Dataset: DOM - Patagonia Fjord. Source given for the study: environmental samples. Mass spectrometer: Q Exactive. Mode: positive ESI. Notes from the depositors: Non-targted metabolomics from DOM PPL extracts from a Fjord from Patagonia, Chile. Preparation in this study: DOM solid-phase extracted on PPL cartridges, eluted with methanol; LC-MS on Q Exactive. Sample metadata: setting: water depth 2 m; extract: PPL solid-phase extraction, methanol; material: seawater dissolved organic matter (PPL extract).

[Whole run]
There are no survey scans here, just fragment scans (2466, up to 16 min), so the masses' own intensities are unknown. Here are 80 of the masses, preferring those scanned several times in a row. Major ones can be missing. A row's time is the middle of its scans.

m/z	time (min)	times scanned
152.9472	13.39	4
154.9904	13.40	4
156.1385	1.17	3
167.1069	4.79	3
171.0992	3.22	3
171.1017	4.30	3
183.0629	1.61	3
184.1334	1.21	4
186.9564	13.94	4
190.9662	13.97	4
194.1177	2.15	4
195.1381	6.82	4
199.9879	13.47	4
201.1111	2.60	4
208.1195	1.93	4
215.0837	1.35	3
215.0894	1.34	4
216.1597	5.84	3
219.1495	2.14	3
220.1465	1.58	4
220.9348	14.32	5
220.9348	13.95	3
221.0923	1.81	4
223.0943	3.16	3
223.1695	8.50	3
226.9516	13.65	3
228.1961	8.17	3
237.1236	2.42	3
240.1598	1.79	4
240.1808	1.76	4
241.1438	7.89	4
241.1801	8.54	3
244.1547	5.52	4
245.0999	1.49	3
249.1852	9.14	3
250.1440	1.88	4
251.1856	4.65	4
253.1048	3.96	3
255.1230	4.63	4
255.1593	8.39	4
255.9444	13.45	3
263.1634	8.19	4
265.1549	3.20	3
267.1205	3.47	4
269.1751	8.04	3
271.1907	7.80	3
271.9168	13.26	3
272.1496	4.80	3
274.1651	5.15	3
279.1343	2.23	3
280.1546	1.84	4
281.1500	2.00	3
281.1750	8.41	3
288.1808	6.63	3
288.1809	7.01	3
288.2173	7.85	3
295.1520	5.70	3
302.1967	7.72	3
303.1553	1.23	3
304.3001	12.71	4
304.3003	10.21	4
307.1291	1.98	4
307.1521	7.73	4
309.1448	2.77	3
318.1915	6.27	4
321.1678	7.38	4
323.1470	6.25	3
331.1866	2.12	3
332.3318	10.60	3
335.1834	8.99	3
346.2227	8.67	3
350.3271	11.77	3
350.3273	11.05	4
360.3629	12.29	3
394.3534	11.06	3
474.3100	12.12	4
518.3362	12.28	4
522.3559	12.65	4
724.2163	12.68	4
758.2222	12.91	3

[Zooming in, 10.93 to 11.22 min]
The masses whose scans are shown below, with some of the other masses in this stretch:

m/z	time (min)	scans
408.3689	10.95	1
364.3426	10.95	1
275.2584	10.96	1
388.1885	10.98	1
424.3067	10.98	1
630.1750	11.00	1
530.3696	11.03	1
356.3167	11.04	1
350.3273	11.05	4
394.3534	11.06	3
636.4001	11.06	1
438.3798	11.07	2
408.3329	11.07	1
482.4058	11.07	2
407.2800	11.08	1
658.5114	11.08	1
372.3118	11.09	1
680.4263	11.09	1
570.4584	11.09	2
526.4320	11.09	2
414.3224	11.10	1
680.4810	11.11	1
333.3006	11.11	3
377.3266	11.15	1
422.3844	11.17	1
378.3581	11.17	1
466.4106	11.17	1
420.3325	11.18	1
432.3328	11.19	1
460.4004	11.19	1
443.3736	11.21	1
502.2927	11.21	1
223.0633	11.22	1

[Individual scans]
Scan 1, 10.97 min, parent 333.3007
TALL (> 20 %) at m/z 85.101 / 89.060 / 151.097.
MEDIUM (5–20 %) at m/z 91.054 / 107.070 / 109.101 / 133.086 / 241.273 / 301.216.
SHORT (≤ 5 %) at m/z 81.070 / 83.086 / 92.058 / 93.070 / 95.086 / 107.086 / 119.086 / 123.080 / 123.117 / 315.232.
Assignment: Tentatively 2-[2-(2-tridecoxyethoxy)ethoxy]ethanol, CCCCCCCCCCCCCOCCOCCOCCO or a related isomer (C19H40O4, [M+H]+). Likely class: Organooxygen compounds.
Annotated peaks: 85.101 C6H13+ | 91.054 C7H7+ | 95.086 C7H11+ | 107.070 C4H11O3+ | 109.101 C8H13+ | 123.117 C9H15+ | 151.097 C6H15O4+

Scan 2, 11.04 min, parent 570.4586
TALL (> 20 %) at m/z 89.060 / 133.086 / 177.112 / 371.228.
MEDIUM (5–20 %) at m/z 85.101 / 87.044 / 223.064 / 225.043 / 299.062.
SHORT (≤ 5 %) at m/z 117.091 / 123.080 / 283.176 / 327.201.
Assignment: C29H64NO9+; most likely C29H60O9 as [M+NH4]+. No structure assigned. Likely class: Organooxygen compounds.
Annotated peaks: 85.101 C6H13+ | 87.044 C4H7O2+ | 89.060 C4H9O2+ | 133.086 C6H13O3+ | 177.112 C8H17O4+ | 327.201 C14H31O8+ | 371.228 C16H35O9+

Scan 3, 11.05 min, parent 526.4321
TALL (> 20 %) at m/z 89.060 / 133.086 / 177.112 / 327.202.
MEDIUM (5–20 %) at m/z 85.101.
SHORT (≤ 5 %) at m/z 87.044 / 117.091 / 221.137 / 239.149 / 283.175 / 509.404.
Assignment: C27H60NO8+; most likely C27H56O8 as [M+NH4]+. No structure assigned. Likely class: Organooxygen compounds.
Ranked candidates for C27H56O8 [M+NH4]+: CCCCCCCCCCCCCOCCOCCOCCOCCOCCOCCOCCO: 19% | CCCCCCCCCCCC(C)OCCOCCOCCOCCOCCOCCOCCO (in silico): 10% | something else: 71%
Annotated peaks: 85.101 C6H13+ | 87.044 C4H7O2+ | 283.175 C12H27O7+ | 327.202 C14H31O8+

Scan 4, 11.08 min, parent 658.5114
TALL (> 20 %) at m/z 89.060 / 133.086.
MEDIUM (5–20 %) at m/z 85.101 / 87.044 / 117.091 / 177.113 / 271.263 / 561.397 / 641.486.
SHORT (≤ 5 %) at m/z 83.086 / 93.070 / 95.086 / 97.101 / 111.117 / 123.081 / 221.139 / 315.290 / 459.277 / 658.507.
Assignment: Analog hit: Polidocanol | CCCCCCCCCCCCOCCOCCOCCOCCOCCOCCOCCOCCOCCO | [M+NH4]+ | delta +58.0419 | +C3H6O. 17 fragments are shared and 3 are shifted. Likely C33H68O11, observed as [M+NH4]+. The scaffold is a hypothesis.
Annotated peaks: 83.086 C6H11+ | 85.101 C6H13+ | 87.044 C4H7O2+ | 89.060 C4H9O2+ | 97.101 C7H13+ | 111.117 C8H15+ | 117.091 C6H13O2+ | 133.086 C6H13O3+ | 177.113 C8H17O4+ | 221.139 C10H21O5+ | 271.263 C17H35O2+ | 315.290 C19H39O3+ | 658.507 C33H72NO11+ (precursor)

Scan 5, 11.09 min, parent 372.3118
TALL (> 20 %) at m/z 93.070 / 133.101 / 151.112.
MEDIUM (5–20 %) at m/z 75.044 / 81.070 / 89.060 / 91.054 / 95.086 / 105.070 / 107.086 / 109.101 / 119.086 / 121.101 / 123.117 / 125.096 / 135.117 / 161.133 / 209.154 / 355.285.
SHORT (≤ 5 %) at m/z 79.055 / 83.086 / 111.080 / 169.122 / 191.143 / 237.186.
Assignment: C21H42NO4+; most likely C21H38O4 as [M+NH4]+. No structure assigned.
Annotated peaks: 75.044 C3H7O2+ | 81.070 C6H9+ | 91.054 C7H7+ | 93.070 C7H9+ | 95.086 C7H11+ | 105.070 C8H9+ | 107.086 C8H11+ | 109.101 C8H13+ | 119.086 C9H11+ | 123.117 C9H15+ | 125.096 C8H13O+ | 133.101 C10H13+ | 135.117 C10H15+ | 151.112 C10H15O+ | 161.133 C12H17+ | 169.122 C10H17O2+ | 355.285 C21H39O4+ (NH3 lost)

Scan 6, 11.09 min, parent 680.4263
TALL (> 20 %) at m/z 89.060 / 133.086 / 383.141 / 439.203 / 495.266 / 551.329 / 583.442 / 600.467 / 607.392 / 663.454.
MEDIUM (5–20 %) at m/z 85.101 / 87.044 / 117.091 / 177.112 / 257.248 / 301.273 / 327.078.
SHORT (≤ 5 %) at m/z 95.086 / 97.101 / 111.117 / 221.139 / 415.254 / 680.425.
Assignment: Best ion formula, uncertain: C30H66NO13S+.

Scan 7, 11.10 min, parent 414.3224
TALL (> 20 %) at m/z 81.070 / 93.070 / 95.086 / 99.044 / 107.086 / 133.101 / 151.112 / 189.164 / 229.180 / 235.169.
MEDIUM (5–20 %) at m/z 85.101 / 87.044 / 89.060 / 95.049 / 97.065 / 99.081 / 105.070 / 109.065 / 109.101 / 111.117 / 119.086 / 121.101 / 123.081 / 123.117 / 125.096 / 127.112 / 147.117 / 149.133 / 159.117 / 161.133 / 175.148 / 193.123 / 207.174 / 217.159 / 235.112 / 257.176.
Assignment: Ranked ion formulas (unconfirmed): C23H44NO5+, score 0.66. Under C23H44NO5+: assigned ions: 229.180 C13H25O3+, 217.159 C15H21O+, 207.174 C14H23O+, 193.123 C12H17O2+, 189.164 C14H21+, 175.148 C13H19+, 161.133 C12H17+, 159.117 C12H15+, 151.112 C10H15O+, 149.133 C11H17+, 147.117 C11H15+, 133.101 C10H13+, 127.112 C8H15O+, 125.096 C8H13O+, 123.117 C9H15+, 119.086 C9H11+, 111.117 C8H15+, 109.101 C8H13+, 109.065 C7H9O+, 107.086 C8H11+, 105.070 C8H9+, 99.081 C6H11O+, 99.044 C5H7O2+, 97.065 C6H9O+, 95.086 C7H11+, 95.049 C6H7O+, 93.070 C7H9+, 87.044 C4H7O2+, 85.101 C6H13+, 81.070 C6H9+.

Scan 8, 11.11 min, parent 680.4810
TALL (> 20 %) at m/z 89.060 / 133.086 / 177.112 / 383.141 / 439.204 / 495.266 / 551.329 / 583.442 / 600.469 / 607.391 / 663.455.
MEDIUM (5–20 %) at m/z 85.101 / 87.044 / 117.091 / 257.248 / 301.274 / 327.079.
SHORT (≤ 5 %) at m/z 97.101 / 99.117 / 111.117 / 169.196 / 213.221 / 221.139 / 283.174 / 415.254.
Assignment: Best ion formula, uncertain: C42H67NO4P+.
Annotated peaks: 85.101 C6H13+ | 97.101 C7H13+ | 327.079 C18H16O4P+ | 383.141 C22H24O4P+ | 439.204 C26H32O4P+ | 495.266 C30H40O4P+ | 551.329 C34H48O4P+ | 607.391 C38H56O4P+ (C4H11N lost) | 663.455 C42H64O4P+ (NH3 lost)

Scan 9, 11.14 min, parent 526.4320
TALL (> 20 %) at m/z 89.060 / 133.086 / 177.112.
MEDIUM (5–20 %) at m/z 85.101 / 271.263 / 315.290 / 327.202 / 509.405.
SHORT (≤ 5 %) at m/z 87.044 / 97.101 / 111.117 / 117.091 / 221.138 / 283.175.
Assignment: C27H60NO8+; most likely C27H56O8 as [M+NH4]+. No structure assigned. Likely class: Organooxygen compounds.
Ranked candidates for C27H56O8 [M+NH4]+: CCCCCCCCCCCCCOCCOCCOCCOCCOCCOCCOCCO: 19% | CCCCCCCCCCCC(C)OCCOCCOCCOCCOCCOCCOCCO (in silico): 10% | something else: 71%
Annotated peaks: 85.101 C6H13+ | 87.044 C4H7O2+ | 97.101 C7H13+ | 117.091 C6H13O2+ | 271.263 C17H35O2+ | 327.202 C14H31O8+ | 509.405 C27H57O8+ (NH3 lost)

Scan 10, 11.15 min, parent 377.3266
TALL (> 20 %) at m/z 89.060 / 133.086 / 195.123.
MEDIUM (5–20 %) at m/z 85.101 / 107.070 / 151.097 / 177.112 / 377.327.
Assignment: Composition C21H45O5+; not identified further. Likely class: Organooxygen compounds.
Annotated peaks: 85.101 C6H13+ | 107.070 C4H11O3+ | 151.097 C6H15O4+ | 195.123 C8H19O5+ | 377.327 C21H45O5+ (precursor)

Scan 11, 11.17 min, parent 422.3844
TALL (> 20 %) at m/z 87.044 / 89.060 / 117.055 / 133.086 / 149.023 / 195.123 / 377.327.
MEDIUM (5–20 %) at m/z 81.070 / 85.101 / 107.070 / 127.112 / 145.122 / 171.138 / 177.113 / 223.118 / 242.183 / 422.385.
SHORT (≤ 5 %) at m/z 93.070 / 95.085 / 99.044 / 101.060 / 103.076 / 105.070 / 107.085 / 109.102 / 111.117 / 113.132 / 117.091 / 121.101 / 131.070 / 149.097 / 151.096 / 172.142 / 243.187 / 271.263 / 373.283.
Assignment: Best ion formula, uncertain: C23H52NO5+.
Ranked candidates for C23H48O5 [M+NH4]+: 2-[2-[2-(2-pentadecoxyethoxy)ethoxy]ethoxy]ethanol, CCCCCCCCCCCCCCCOCCOCCOCCOCCO: 27% | something else: 73%
Annotated peaks: 81.070 C6H9+ | 85.101 C6H13+ | 87.044 C4H7O2+ | 95.085 C7H11+ | 99.044 C5H7O2+ | 101.060 C5H9O2+ | 105.070 C8H9+ | 107.070 C4H11O3+ | 111.117 C8H15+ | 117.055 C5H9O3+ | 117.091 C6H13O2+ | 127.112 C8H15O+ | 131.070 C6H11O3+ | 145.122 C8H17O2+ | 151.096 C6H15O4+ | 171.138 C10H19O2+ | 195.123 C8H19O5+ | 377.327 C21H45O5+ (C2H7N lost) | 422.385 C23H52NO5+ (precursor)

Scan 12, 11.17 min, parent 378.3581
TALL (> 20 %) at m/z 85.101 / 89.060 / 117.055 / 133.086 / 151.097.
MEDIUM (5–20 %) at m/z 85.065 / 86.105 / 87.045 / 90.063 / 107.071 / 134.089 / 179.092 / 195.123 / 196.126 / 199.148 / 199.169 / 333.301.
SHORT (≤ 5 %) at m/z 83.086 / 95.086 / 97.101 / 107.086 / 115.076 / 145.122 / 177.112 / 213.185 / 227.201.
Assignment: C21H48NO4+; most likely C21H44O4 as [M+NH4]+. No structure assigned. Likely class: Organooxygen compounds.
Ranked candidates for C21H44O4 [M+NH4]+: 2-[2-(2-pentadecoxyethoxy)ethoxy]ethanol, CCCCCCCCCCCCCCCOCCOCCOCCO: 46% | something else: 54%
Annotated peaks: 83.086 C6H11+ | 85.065 C5H9O+ | 85.101 C6H13+ | 87.045 C4H7O2+ | 95.086 C7H11+ | 107.071 C4H11O3+ | 107.086 C8H11+ | 117.055 C5H9O3+ | 151.097 C6H15O4+ | 199.169 C12H23O2+ | 333.301 C19H41O4+ (C2H7N lost)

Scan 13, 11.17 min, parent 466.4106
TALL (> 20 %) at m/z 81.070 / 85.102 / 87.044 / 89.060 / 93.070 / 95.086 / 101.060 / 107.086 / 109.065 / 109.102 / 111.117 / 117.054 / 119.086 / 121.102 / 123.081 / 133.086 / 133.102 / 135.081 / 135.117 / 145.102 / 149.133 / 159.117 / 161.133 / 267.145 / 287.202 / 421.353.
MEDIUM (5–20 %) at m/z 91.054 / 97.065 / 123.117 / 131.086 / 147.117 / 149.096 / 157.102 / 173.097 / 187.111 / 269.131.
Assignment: Tentatively CCCCCCCCCCCCCCCOCCOCCOCCOCCOCCO or a related isomer (C25H52O6, [M+NH4]+). Likely class: Organooxygen compounds. A better scan would help confirm this.
Ranked candidates for C25H52O6 [M+NH4]+: CCCCCCCCCCCCCCCOCCOCCOCCOCCOCCO: 20% | something else: 80%
Annotated peaks: 81.070 C6H9+ | 85.102 C6H13+ | 87.044 C4H7O2+ | 91.054 C7H7+ | 93.070 C7H9+ | 95.086 C7H11+ | 97.065 C6H9O+ | 101.060 C5H9O2+ | 107.086 C8H11+ | 109.065 C7H9O+ | 109.102 C8H13+ | 111.117 C8H15+ | 117.054 C5H9O3+ | 119.086 C9H11+ | 123.117 C9H15+ | 131.086 C10H11+ | 133.102 C10H13+ | 135.081 C9H11O+ | 135.117 C10H15+ | 145.102 C11H13+ | 147.117 C11H15+ | 149.096 C10H13O+ | 149.133 C11H17+ | 157.102 C12H13+ | 159.117 C12H15+ | 161.133 C12H17+ | 421.353 C23H49O6+ (C2H7N lost)

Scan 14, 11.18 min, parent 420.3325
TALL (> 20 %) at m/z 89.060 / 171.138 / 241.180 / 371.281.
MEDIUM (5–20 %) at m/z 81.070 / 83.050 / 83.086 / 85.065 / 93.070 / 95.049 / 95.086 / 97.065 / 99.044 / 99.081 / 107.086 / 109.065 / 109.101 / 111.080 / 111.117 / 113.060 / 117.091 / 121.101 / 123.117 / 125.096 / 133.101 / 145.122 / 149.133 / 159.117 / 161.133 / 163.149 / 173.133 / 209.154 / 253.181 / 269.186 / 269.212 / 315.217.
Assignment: [M+NH4]+ of C22H42O6; probably Triethylene glycol bis(2-ethylhexanoate), CCCCC(CC)C(=O)OCCOCCOCCOC(=O)C(CC)CCCC or a near isomer. A better scan would help confirm this.
Ranked candidates for C22H42O6 [M+NH4]+: Triethylene glycol bis(2-ethylhexanoate), CCCCC(CC)C(=O)OCCOCCOCCOC(=O)C(CC)CCCC: 27% | 2-[2-(2-octanoyloxyethoxy)ethoxy]ethyl octanoate, CCCCCCCC(=O)OCCOCCOCCOC(=O)CCCCCCC: 3% | something else: 70%
Annotated peaks: 81.070 C6H9+ | 83.050 C5H7O+ | 83.086 C6H11+ | 85.065 C5H9O+ | 93.070 C7H9+ | 95.049 C6H7O+ | 95.086 C7H11+ | 97.065 C6H9O+ | 99.044 C5H7O2+ | 99.081 C6H11O+ | 107.086 C8H11+ | 109.065 C7H9O+ | 109.101 C8H13+ | 111.080 C7H11O+ | 111.117 C8H15+ | 113.060 C6H9O2+ | 117.091 C6H13O2+ | 123.117 C9H15+ | 125.096 C8H13O+ | 133.101 C10H13+ | 145.122 C8H17O2+ | 149.133 C11H17+ | 159.117 C12H15+ | 161.133 C12H17+ | 163.149 C12H19+ | 171.138 C10H19O2+ | 173.133 C13H17+ | 209.154 C13H21O2+

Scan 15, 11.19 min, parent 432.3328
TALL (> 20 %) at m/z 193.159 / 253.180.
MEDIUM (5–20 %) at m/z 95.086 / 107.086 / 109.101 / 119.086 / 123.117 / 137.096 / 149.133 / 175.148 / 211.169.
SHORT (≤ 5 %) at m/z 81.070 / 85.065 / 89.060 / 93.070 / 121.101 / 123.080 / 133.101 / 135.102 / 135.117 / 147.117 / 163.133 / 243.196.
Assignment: Ranked ion formulas (unconfirmed): C23H46NO6+, score 0.48. Fragments with one fitting formula: 149.133 C11H17+, 137.096 C9H13O+, 123.117 C9H15+, 119.086 C9H11+, 109.101 C8H13+, 107.086 C8H11+, 95.086 C7H11+.

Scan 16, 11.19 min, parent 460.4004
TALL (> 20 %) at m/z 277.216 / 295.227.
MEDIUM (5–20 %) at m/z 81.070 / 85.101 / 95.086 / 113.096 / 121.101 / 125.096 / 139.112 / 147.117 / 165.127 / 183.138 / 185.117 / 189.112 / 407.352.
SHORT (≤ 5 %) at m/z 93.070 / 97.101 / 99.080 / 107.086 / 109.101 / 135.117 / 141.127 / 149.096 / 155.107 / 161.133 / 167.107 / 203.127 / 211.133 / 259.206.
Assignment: Ranked ion formulas (unconfirmed): C26H54NO5+, score 0.31. Fragments with one fitting formula: 165.127 C11H17O+, 147.117 C11H15+, 139.112 C9H15O+, 125.096 C8H13O+, 113.096 C7H13O+, 95.086 C7H11+, 85.101 C6H13+, 81.070 C6H9+.

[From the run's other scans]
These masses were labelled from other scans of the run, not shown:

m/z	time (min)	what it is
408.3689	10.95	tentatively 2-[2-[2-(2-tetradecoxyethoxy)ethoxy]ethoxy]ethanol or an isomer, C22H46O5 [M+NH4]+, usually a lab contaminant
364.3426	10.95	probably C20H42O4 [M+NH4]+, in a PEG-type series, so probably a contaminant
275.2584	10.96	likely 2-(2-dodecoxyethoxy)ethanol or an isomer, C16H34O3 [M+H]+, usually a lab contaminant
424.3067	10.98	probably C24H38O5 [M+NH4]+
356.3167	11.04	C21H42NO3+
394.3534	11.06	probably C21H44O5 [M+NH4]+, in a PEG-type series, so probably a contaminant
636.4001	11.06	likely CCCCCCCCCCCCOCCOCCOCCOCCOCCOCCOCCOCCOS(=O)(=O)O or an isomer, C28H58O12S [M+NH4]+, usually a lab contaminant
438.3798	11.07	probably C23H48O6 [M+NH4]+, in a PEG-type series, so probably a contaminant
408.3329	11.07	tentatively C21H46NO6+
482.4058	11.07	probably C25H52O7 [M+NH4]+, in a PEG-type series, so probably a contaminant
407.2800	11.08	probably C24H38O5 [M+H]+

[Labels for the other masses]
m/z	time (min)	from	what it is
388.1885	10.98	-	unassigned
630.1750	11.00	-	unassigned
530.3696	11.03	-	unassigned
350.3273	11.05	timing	probably [M+NH4]+ of the molecule that gives 333.3006 (tentatively 2-[2-(2-tridecoxyethoxy)ethoxy]ethanol or an isomer), usually a lab contaminant
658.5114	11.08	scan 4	probably C33H68O11 [M+NH4]+
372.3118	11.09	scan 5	probably C21H38O4 [M+NH4]+
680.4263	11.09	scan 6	tentatively C30H66NO13S+
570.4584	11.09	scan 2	probably C29H60O9 [M+NH4]+, in a PEG-type series, so probably a contaminant
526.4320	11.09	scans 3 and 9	probably C27H56O8 [M+NH4]+, in a PEG-type series, so probably a contaminant
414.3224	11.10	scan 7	unassigned
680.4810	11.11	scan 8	tentatively C42H67NO4P+
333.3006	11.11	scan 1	tentatively 2-[2-(2-tridecoxyethoxy)ethoxy]ethanol or an isomer, C19H40O4 [M+H]+, usually a lab contaminant
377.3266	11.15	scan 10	C21H45O5+
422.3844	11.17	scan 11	tentatively C23H52NO5+, in a PEG-type series, so probably a contaminant
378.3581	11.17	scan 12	probably C21H44O4 [M+NH4]+, in a PEG-type series, so probably a contaminant
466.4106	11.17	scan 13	tentatively CCCCCCCCCCCCCCCOCCOCCOCCOCCOCCO or an isomer, C25H52O6 [M+NH4]+, usually a lab contaminant
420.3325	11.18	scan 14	likely Triethylene glycol bis(2-ethylhexanoate) or an isomer, C22H42O6 [M+NH4]+, usually a lab contaminant
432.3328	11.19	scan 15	unassigned
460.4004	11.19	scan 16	unassigned
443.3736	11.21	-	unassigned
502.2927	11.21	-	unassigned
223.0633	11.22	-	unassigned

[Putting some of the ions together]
- At 11.11 min, 2 masses probably come from one molecule, tentatively 2-[2-(2-tridecoxyethoxy)ethoxy]ethanol or an isomer (C19H40O4), usually a lab contaminant: 333.3006 [M+H]+ and 350.3273 [M+NH4]+.